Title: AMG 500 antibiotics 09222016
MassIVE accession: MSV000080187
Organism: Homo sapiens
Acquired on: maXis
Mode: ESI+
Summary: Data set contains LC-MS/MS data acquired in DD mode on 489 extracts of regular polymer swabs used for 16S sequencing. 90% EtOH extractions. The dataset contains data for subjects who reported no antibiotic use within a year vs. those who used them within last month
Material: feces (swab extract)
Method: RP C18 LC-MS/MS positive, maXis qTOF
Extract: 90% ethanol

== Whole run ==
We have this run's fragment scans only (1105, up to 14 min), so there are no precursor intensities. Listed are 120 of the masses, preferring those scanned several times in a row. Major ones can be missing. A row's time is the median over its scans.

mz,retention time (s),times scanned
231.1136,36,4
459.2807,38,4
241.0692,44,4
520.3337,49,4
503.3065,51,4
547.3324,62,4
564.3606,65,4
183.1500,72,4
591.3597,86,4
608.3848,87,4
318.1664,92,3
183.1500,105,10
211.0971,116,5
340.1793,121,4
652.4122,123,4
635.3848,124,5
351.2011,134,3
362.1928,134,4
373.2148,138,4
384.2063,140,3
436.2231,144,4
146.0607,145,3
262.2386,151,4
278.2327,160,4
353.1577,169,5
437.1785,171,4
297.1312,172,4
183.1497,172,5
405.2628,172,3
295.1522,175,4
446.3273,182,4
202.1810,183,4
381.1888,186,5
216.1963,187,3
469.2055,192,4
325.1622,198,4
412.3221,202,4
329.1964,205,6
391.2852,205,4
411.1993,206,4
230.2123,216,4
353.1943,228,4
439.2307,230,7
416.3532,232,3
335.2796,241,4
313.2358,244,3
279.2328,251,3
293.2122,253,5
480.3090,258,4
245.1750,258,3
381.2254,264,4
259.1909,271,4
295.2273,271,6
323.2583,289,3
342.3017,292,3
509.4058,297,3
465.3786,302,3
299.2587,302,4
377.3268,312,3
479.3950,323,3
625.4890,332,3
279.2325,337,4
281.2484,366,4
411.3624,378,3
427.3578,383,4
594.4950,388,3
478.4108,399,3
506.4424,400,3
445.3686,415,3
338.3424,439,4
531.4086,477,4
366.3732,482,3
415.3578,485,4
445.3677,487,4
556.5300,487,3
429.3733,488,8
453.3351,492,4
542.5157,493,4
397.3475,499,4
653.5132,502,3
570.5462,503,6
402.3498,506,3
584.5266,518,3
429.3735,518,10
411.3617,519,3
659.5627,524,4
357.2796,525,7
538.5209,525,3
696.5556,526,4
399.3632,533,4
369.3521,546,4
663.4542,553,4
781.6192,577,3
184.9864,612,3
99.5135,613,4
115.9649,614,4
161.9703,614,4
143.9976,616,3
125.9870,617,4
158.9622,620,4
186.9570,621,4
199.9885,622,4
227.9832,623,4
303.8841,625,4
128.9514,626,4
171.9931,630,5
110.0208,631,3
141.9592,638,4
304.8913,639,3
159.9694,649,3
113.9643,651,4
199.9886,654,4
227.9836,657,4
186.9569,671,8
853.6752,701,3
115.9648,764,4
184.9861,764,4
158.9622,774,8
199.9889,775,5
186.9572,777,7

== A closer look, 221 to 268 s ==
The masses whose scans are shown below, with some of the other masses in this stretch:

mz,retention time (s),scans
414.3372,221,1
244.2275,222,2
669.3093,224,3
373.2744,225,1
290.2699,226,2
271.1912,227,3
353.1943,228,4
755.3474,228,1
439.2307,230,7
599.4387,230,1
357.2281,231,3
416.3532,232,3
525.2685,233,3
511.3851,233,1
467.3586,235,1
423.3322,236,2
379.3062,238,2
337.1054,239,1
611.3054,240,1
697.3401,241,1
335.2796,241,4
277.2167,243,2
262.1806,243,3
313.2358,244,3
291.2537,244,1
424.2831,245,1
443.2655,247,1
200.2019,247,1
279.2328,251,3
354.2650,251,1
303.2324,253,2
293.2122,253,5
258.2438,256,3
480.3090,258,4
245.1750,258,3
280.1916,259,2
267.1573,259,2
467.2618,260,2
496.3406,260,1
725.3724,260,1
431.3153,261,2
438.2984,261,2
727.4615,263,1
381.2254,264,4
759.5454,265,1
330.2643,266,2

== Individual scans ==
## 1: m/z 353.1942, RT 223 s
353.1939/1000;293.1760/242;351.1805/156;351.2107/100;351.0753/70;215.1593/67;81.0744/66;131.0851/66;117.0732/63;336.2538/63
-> Tentative composition C17H30NaO6+.

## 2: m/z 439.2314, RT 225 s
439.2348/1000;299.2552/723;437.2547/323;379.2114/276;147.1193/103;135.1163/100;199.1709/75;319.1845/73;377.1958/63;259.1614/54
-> Ion formula C21H36NaO8+; adduct and structure open. This scan alone may not settle the call.

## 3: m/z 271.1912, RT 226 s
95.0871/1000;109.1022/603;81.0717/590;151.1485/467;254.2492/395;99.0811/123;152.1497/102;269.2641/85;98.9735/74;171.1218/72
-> Ion formula C15H27O4+; adduct and structure open. This scan alone may not settle the call. Some main peaks are unassigned, so the spectrum may be mixed.

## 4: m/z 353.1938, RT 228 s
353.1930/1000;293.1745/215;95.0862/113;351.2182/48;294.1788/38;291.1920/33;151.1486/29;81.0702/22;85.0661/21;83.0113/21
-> Losses from the precursor: C2H4O2 to 293.1745. Small ions: 151.1486 C11H19+, 95.0862 C7H11+, 81.0702 C6H9+. Formula: undetermined. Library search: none.

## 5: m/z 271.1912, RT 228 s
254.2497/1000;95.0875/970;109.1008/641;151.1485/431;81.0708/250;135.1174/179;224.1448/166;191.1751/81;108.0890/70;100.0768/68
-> Ion formula C15H27O4+; adduct and structure open. This scan alone may not settle the call. Some main peaks are unassigned, so the spectrum may be mixed.

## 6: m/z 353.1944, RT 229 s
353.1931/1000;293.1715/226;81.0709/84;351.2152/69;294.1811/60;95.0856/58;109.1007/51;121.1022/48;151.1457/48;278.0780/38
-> Small ions: 121.1022 C9H13+, 95.0856 C7H11+, 81.0709 C6H9+. Formula: undetermined. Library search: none.

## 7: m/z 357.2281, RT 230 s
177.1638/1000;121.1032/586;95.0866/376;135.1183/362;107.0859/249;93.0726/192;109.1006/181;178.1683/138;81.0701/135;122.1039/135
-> Ion formula C19H33O6+; adduct and structure open. This scan alone may not settle the call.
Assigned peaks: 177.1638 C13H21+; 135.1183 C10H15+; 107.0859 C8H11+; 95.0866 C7H11+; 81.0701 C6H9+

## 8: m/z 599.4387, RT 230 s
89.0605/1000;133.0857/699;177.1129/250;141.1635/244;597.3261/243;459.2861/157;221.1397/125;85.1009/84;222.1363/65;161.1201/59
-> [M+H]+ of C30H62O11; probably PPG (10), CC(O)COC(C)COC(C)COC(C)COC(C)COC(C)COC(C)COC(C)COC(C)COC(C)CO or a near isomer. This scan alone may not settle the call.
Ranked candidates for C30H62O11 [M+H]+: PPG (10), CC(O)COC(C)COC(C)COC(C)COC(C)COC(C)COC(C)COC(C)COC(C)COC(C)CO: 0.41; CC(O)COC(C)COC(C)COC(C)COC(C)COCC(C)OCC(C)OCC(C)OCC(C)OCC(C)O: 0.07; none of these: 0.52
Assigned peaks: 221.1397 C10H21O5+; 177.1129 C8H17O4+; 141.1635 C10H21+; 133.0857 C6H13O3+; 89.0605 C4H9O2+; 85.1009 C6H13+

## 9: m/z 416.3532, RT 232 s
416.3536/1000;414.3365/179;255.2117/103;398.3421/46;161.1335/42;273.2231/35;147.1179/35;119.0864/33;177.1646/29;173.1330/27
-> Ion formula C27H46NO2+; adduct and structure open. Likely class: Steroids and steroid derivatives.
Assigned peaks: 416.3536 C27H46NO2+ precursor; 398.3421 C27H44NO+; 273.2231 C19H29O+; 255.2117 C19H27+; 177.1646 C13H21+; 173.1330 C13H17+; 161.1335 C12H17+; 147.1179 C11H15+; 119.0864 C9H11+

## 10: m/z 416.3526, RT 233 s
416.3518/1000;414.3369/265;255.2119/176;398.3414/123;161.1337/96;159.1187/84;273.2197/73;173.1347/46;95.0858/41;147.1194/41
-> Small ions: 161.1337 C12H17+, 95.0858 C7H11+. Formula: undetermined. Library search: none.

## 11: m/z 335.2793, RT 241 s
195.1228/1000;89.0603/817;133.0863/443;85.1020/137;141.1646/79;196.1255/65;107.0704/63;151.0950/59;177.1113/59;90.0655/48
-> C18H39O5+; most likely C18H38O5 as [M+H]+. No structure assigned. This scan alone may not settle the call.
Ranked candidates for C18H38O5 [M+H]+: 2-[2-[2-(2-decoxyethoxy)ethoxy]ethoxy]ethanol, CCCCCCCCCCOCCOCCOCCOCCO: 0.16; 2-[2-[2-[2-(3-methylnonoxy)ethoxy]ethoxy]ethoxy]ethanol, CCCCCCC(C)CCOCCOCCOCCOCCO: 0.03; none of these: 0.81
Assigned peaks: 195.1228 C8H19O5+; 141.1646 C10H21+; 107.0704 C4H11O3+; 85.1020 C6H13+

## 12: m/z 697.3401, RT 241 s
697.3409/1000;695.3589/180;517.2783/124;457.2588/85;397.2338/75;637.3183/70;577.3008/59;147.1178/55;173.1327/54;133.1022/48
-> Losses from the precursor: C6H12O6 to 517.2783. Small ions: 173.1327 C13H17+, 147.1178 C11H15+, 133.1022 C10H13+. Formula: undetermined. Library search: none.

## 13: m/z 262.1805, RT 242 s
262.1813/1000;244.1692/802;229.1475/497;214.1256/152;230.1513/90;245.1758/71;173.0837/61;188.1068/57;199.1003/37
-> Tentative composition C16H24NO2+. This scan alone may not settle the call.

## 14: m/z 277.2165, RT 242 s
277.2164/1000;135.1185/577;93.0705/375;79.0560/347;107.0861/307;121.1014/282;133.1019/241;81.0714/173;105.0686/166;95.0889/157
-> Ion formula C18H29O2+; adduct and structure open. This scan alone may not settle the call.
Assigned peaks: 277.2164 C18H29O2+ precursor; 135.1185 C10H15+; 133.1019 C10H13+; 121.1014 C9H13+; 107.0861 C8H11+; 93.0705 C7H9+

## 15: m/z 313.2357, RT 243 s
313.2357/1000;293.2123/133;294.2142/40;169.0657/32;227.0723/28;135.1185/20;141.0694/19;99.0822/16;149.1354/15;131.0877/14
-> Formula: undetermined. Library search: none.

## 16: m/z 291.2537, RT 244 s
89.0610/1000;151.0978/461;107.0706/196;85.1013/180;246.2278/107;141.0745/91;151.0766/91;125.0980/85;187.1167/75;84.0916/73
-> C16H35O4+; most likely C16H34O4 as [M+H]+. No structure assigned. This scan alone may not settle the call.
Ranked candidates for C16H34O4 [M+H]+: 2-[2-(2-decoxyethoxy)ethoxy]ethanol, CCCCCCCCCCOCCOCCOCCO: 0.28; none of these: 0.72
Assigned peaks: 151.0978 C6H15O4+; 107.0706 C4H11O3+; 85.1013 C6H13+

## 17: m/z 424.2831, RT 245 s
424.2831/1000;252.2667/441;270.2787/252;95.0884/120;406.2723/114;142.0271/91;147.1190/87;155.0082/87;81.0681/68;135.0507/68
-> Tentative composition C20H43NO6P+. This scan alone may not settle the call.

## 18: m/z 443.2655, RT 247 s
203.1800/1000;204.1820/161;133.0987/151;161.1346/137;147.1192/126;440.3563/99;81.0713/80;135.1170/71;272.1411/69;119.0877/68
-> Tentative composition C23H39O8+. This scan alone may not settle the call.
Assigned peaks: 203.1800 C15H23+; 135.1170 C10H15+; 81.0713 C6H9+

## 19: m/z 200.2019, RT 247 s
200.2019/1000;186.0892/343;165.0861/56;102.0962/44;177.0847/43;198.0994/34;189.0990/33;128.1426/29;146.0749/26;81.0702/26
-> Ion formula C12H26NO+; adduct and structure open.

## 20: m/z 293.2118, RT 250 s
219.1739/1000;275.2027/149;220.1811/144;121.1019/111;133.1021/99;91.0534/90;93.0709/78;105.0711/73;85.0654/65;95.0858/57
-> Ion formula C18H29O3+; adduct and structure open. This scan alone may not settle the call.

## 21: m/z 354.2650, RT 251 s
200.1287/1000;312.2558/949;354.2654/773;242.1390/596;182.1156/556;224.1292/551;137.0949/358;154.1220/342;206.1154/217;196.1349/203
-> Ion formula C20H36NO4+; adduct and structure open. This scan alone may not settle the call.
Assigned peaks: 354.2654 C20H36NO4+ precursor; 312.2558 C18H34NO3+; 242.1390 C12H20NO4+; 224.1292 C12H18NO3+; 200.1287 C10H18NO3+; 196.1349 C11H18NO2+

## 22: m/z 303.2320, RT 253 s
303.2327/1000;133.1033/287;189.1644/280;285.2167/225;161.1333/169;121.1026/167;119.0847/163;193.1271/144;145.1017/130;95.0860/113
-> Ion formula C20H31O2+; adduct and structure open.

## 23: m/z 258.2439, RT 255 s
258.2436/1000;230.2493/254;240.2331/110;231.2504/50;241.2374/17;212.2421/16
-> Tentative composition C15H32NO2+. This scan alone may not settle the call.
Assigned peaks: 258.2436 C15H32NO2+ precursor; 240.2331 C15H30NO+; 230.2493 C14H32NO+

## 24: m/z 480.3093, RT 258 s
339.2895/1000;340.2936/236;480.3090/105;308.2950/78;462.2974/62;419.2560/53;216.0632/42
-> LPE 18:1, C23H46NO7P, [M+H]+; lysophosphatidylethanolamine by its class-specific fragments.
Assigned peaks: 480.3090 C23H47NO7P+ precursor; 419.2560 C21H40O6P+; 308.2950 C20H38NO+

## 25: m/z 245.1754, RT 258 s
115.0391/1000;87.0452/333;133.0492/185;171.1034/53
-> C13H25O4+; most likely C13H24O4 as [M+H]+. No structure assigned.
Ranked candidates for C13H24O4 [M+H]+: dibutyl pentanedioate, CCCCOC(=O)CCCC(=O)OCCCC: 0.11; bis(2-methylpropyl) pentanedioate, CC(C)COC(=O)CCCC(=O)OCC(C)C: 0.09; dibutyl 2-methylbutanedioate, CCCCOC(=O)CC(C)C(=O)OCCCC: 0.06; none of these: 0.74
Assigned peaks: 171.1034 C9H15O3+; 115.0391 C5H7O3+; 87.0452 C4H7O2+

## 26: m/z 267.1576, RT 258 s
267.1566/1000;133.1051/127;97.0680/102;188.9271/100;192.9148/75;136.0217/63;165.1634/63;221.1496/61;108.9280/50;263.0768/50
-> Appears at about the same time as scan 25, and the two masses fit one molecule, C13H24O4, as [M+H]+ there and [M+Na]+ here. The ion is then C13H24NaO4+.

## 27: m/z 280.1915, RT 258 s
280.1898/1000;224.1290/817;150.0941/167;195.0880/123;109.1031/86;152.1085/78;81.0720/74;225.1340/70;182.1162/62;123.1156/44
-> Losses from the precursor: C4H8 to 224.1290. Small ions: 152.1085 C9H14NO+. Formula candidates: C16H26NO3+, score 0.41. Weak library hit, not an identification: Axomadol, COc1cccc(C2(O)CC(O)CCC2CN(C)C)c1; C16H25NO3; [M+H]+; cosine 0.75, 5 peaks.

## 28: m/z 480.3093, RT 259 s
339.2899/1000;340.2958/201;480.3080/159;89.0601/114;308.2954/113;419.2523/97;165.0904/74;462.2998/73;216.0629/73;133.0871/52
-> [M+H]+ of LPE 18:1, C23H46NO7P (rule-based lipid annotation).
Assigned peaks: 480.3080 C23H47NO7P+ precursor; 462.2998 C23H45NO6P+; 339.2899 C21H39O3+; 308.2954 C20H38NO+; 133.0871 C6H13O3+; 89.0601 C4H9O2+

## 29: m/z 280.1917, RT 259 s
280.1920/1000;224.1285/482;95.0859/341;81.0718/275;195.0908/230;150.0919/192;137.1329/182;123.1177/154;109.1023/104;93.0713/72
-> Ion formula C16H26NO3+; adduct and structure open.
Assigned peaks: 280.1920 C16H26NO3+ precursor; 224.1285 C12H18NO3+; 195.0908 C10H13NO3+•; 150.0919 C9H12NO+; 137.1329 C10H17+; 123.1177 C9H15+; 109.1023 C8H13+; 95.0859 C7H11+; 93.0713 C7H9+

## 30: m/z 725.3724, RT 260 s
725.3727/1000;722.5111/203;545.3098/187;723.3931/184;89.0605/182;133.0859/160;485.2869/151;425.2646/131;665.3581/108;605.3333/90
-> Tentative composition C35H58NaO14+.
Assigned peaks: 725.3727 C35H58NaO14+ precursor; 665.3581 C35H53O12+; 545.3098 C29H46NaO8+; 133.0859 C6H13O3+; 89.0605 C4H9O2+

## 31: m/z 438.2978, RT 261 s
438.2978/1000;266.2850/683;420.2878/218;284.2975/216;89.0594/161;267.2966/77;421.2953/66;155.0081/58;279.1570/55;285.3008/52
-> A weak lead: LPE O-16:1, C21H44NO6P, [M+H]+.
Assigned peaks: 438.2978 C21H45NO6P+ precursor; 420.2878 C21H43NO5P+; 284.2975 C18H38NO+; 266.2850 C18H36N+

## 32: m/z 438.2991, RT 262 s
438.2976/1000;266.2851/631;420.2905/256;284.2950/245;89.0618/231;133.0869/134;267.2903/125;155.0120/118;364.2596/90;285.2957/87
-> Losses from the precursor: H2O to 420.2905. Formula candidates: C21H45NO6P+, score 0.89. If right, neutral C21H44NO6P, [M+H]+. If C21H45NO6P+: assigned product ions: 420.2905 C21H43NO5P+, 284.2950 C18H38NO+, 266.2851 C18H36N+, 155.0120 C3H8O5P+. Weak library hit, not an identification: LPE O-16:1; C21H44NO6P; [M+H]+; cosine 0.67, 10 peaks.

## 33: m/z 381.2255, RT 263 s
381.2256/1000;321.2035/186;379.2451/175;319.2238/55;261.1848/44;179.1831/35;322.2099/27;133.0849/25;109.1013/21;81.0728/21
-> Tentative composition C19H34NaO6+.

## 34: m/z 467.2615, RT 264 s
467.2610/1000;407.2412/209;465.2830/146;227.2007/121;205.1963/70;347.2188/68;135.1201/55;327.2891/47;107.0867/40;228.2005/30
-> Losses from the precursor: C2H4O2 to 407.2412. Small ions: 107.0867 C8H11+. Formula: undetermined. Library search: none.

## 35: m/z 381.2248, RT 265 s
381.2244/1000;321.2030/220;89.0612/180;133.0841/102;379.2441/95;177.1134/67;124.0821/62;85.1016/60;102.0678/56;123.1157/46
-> Small ions: 85.1016 C6H13+. Formula: undetermined. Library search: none.

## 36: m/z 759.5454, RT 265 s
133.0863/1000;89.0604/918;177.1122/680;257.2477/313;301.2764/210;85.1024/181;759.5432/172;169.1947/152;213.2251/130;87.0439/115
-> C38H79O14+; most likely C38H78O14 as [M+H]+. No structure assigned. Likely class: Organooxygen compounds.
Ranked candidates for C38H78O14 [M+H]+: CCCCCCCCCCCCOCCOCCOCCOCCOCCOCCOCCOCCOCCOCCOCCOCCOCCO: 0.49; none of these: 0.51
Assigned peaks: 759.5432 C38H79O14+ precursor; 301.2764 C18H37O3+; 257.2477 C16H33O2+; 177.1122 C8H17O4+; 133.0863 C6H13O3+; 89.0604 C4H9O2+; 87.0439 C4H7O2+; 85.1024 C6H13+

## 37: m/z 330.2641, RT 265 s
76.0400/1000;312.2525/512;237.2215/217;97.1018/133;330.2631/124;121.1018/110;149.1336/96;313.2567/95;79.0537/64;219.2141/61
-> [M+H]+ of C18H35NO4; a weak lead is 3-hydroxyhexadecanoyl glycine, CCCCCCCCCCCCCC(O)CC(=O)NCC(=O)O or something close to it. This scan alone may not settle the call.
Ranked candidates for C18H35NO4 [M+H]+: 3-hydroxyhexadecanoyl glycine, CCCCCCCCCCCCCC(O)CC(=O)NCC(=O)O: 0.19; none of these: 0.81
Assigned peaks: 330.2631 C18H36NO4+ precursor; 237.2215 C16H29O+; 149.1336 C11H17+; 121.1018 C9H13+; 97.1018 C7H13+; 79.0537 C6H7+; 76.0400 C2H6NO2+

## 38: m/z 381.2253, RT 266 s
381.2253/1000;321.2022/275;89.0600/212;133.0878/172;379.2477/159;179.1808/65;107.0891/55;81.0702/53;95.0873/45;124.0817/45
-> Tentative composition C19H34NaO6+. This scan alone may not settle the call.

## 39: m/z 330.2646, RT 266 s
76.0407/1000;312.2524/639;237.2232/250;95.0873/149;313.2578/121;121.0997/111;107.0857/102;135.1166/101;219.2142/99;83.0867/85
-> [M+H]+ of C18H35NO4; a weak lead is 3-hydroxyhexadecanoyl glycine, CCCCCCCCCCCCCC(O)CC(=O)NCC(=O)O or something close to it. This scan alone may not settle the call.
Ranked candidates for C18H35NO4 [M+H]+: 3-hydroxyhexadecanoyl glycine, CCCCCCCCCCCCCC(O)CC(=O)NCC(=O)O: 0.19; none of these: 0.81
Assigned peaks: 237.2232 C16H29O+; 135.1166 C10H15+; 107.0857 C8H11+; 83.0867 C6H11+; 76.0407 C2H6NO2+

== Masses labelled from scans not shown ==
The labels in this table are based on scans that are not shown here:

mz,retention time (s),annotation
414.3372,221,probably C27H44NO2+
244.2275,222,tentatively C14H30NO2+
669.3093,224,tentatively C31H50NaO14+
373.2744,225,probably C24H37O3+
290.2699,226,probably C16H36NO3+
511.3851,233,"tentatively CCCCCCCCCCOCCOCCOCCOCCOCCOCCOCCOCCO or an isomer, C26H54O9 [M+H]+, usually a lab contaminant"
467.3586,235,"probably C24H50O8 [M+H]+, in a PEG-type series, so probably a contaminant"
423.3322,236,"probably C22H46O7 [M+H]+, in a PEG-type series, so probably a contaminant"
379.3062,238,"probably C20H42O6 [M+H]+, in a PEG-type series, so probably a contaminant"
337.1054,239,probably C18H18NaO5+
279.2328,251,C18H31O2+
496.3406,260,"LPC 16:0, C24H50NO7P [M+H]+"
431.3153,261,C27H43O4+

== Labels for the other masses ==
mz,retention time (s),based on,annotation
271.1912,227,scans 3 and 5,probably C15H27O4+ (the spectrum may be mixed)
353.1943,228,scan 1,tentatively C17H30NaO6+
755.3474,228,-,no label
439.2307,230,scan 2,probably C21H36NaO8+
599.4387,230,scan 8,"likely PPG (10) or an isomer, C30H62O11 [M+H]+, usually a lab contaminant"
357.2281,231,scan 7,probably C19H33O6+
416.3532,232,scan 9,C27H46NO2+
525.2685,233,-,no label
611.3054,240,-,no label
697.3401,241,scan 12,no label
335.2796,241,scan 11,"probably C18H38O5 [M+H]+, in a PEG-type series, so probably a contaminant"
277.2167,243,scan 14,probably C18H29O2+
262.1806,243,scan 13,tentatively C16H24NO2+
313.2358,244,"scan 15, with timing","probably [M+Na]+ of the molecule that gives 291.2537 (C16H34O4), in a PEG-type series, so probably a contaminant"
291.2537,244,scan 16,"probably C16H34O4 [M+H]+, in a PEG-type series, so probably a contaminant"
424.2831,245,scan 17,tentatively C20H43NO6P+
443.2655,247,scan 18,tentatively C23H39O8+
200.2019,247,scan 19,probably C12H26NO+
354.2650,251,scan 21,probably C20H36NO4+
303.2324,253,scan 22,probably C20H31O2+
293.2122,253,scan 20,probably C18H29O3+
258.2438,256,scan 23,tentatively C15H32NO2+
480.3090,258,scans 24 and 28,"LPE 18:1, C23H46NO7P [M+H]+"
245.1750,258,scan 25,probably C13H24O4 [M+H]+
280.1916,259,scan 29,C16H26NO3+
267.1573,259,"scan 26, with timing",probably [M+Na]+ of the molecule that gives 245.1750 (C13H24O4)
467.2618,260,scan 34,no label
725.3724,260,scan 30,tentatively C35H58NaO14+
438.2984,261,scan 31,"tentatively LPE O-16:1, C21H44NO6P [M+H]+"
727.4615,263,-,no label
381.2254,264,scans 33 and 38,tentatively C19H34NaO6+
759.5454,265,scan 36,probably C38H78O14 [M+H]+
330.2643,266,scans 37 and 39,"tentatively 3-hydroxyhexadecanoyl glycine or an isomer, C18H35NO4 [M+H]+"

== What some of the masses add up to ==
- At 244 s, 2 masses probably come from one molecule, C16H34O4, in a PEG-type series, so probably a contaminant: 291.2537 [M+H]+ and 313.2358 [M+Na]+.
- At 258 s, 2 masses probably come from one molecule, C13H24O4: 245.1750 [M+H]+ and 267.1573 [M+Na]+.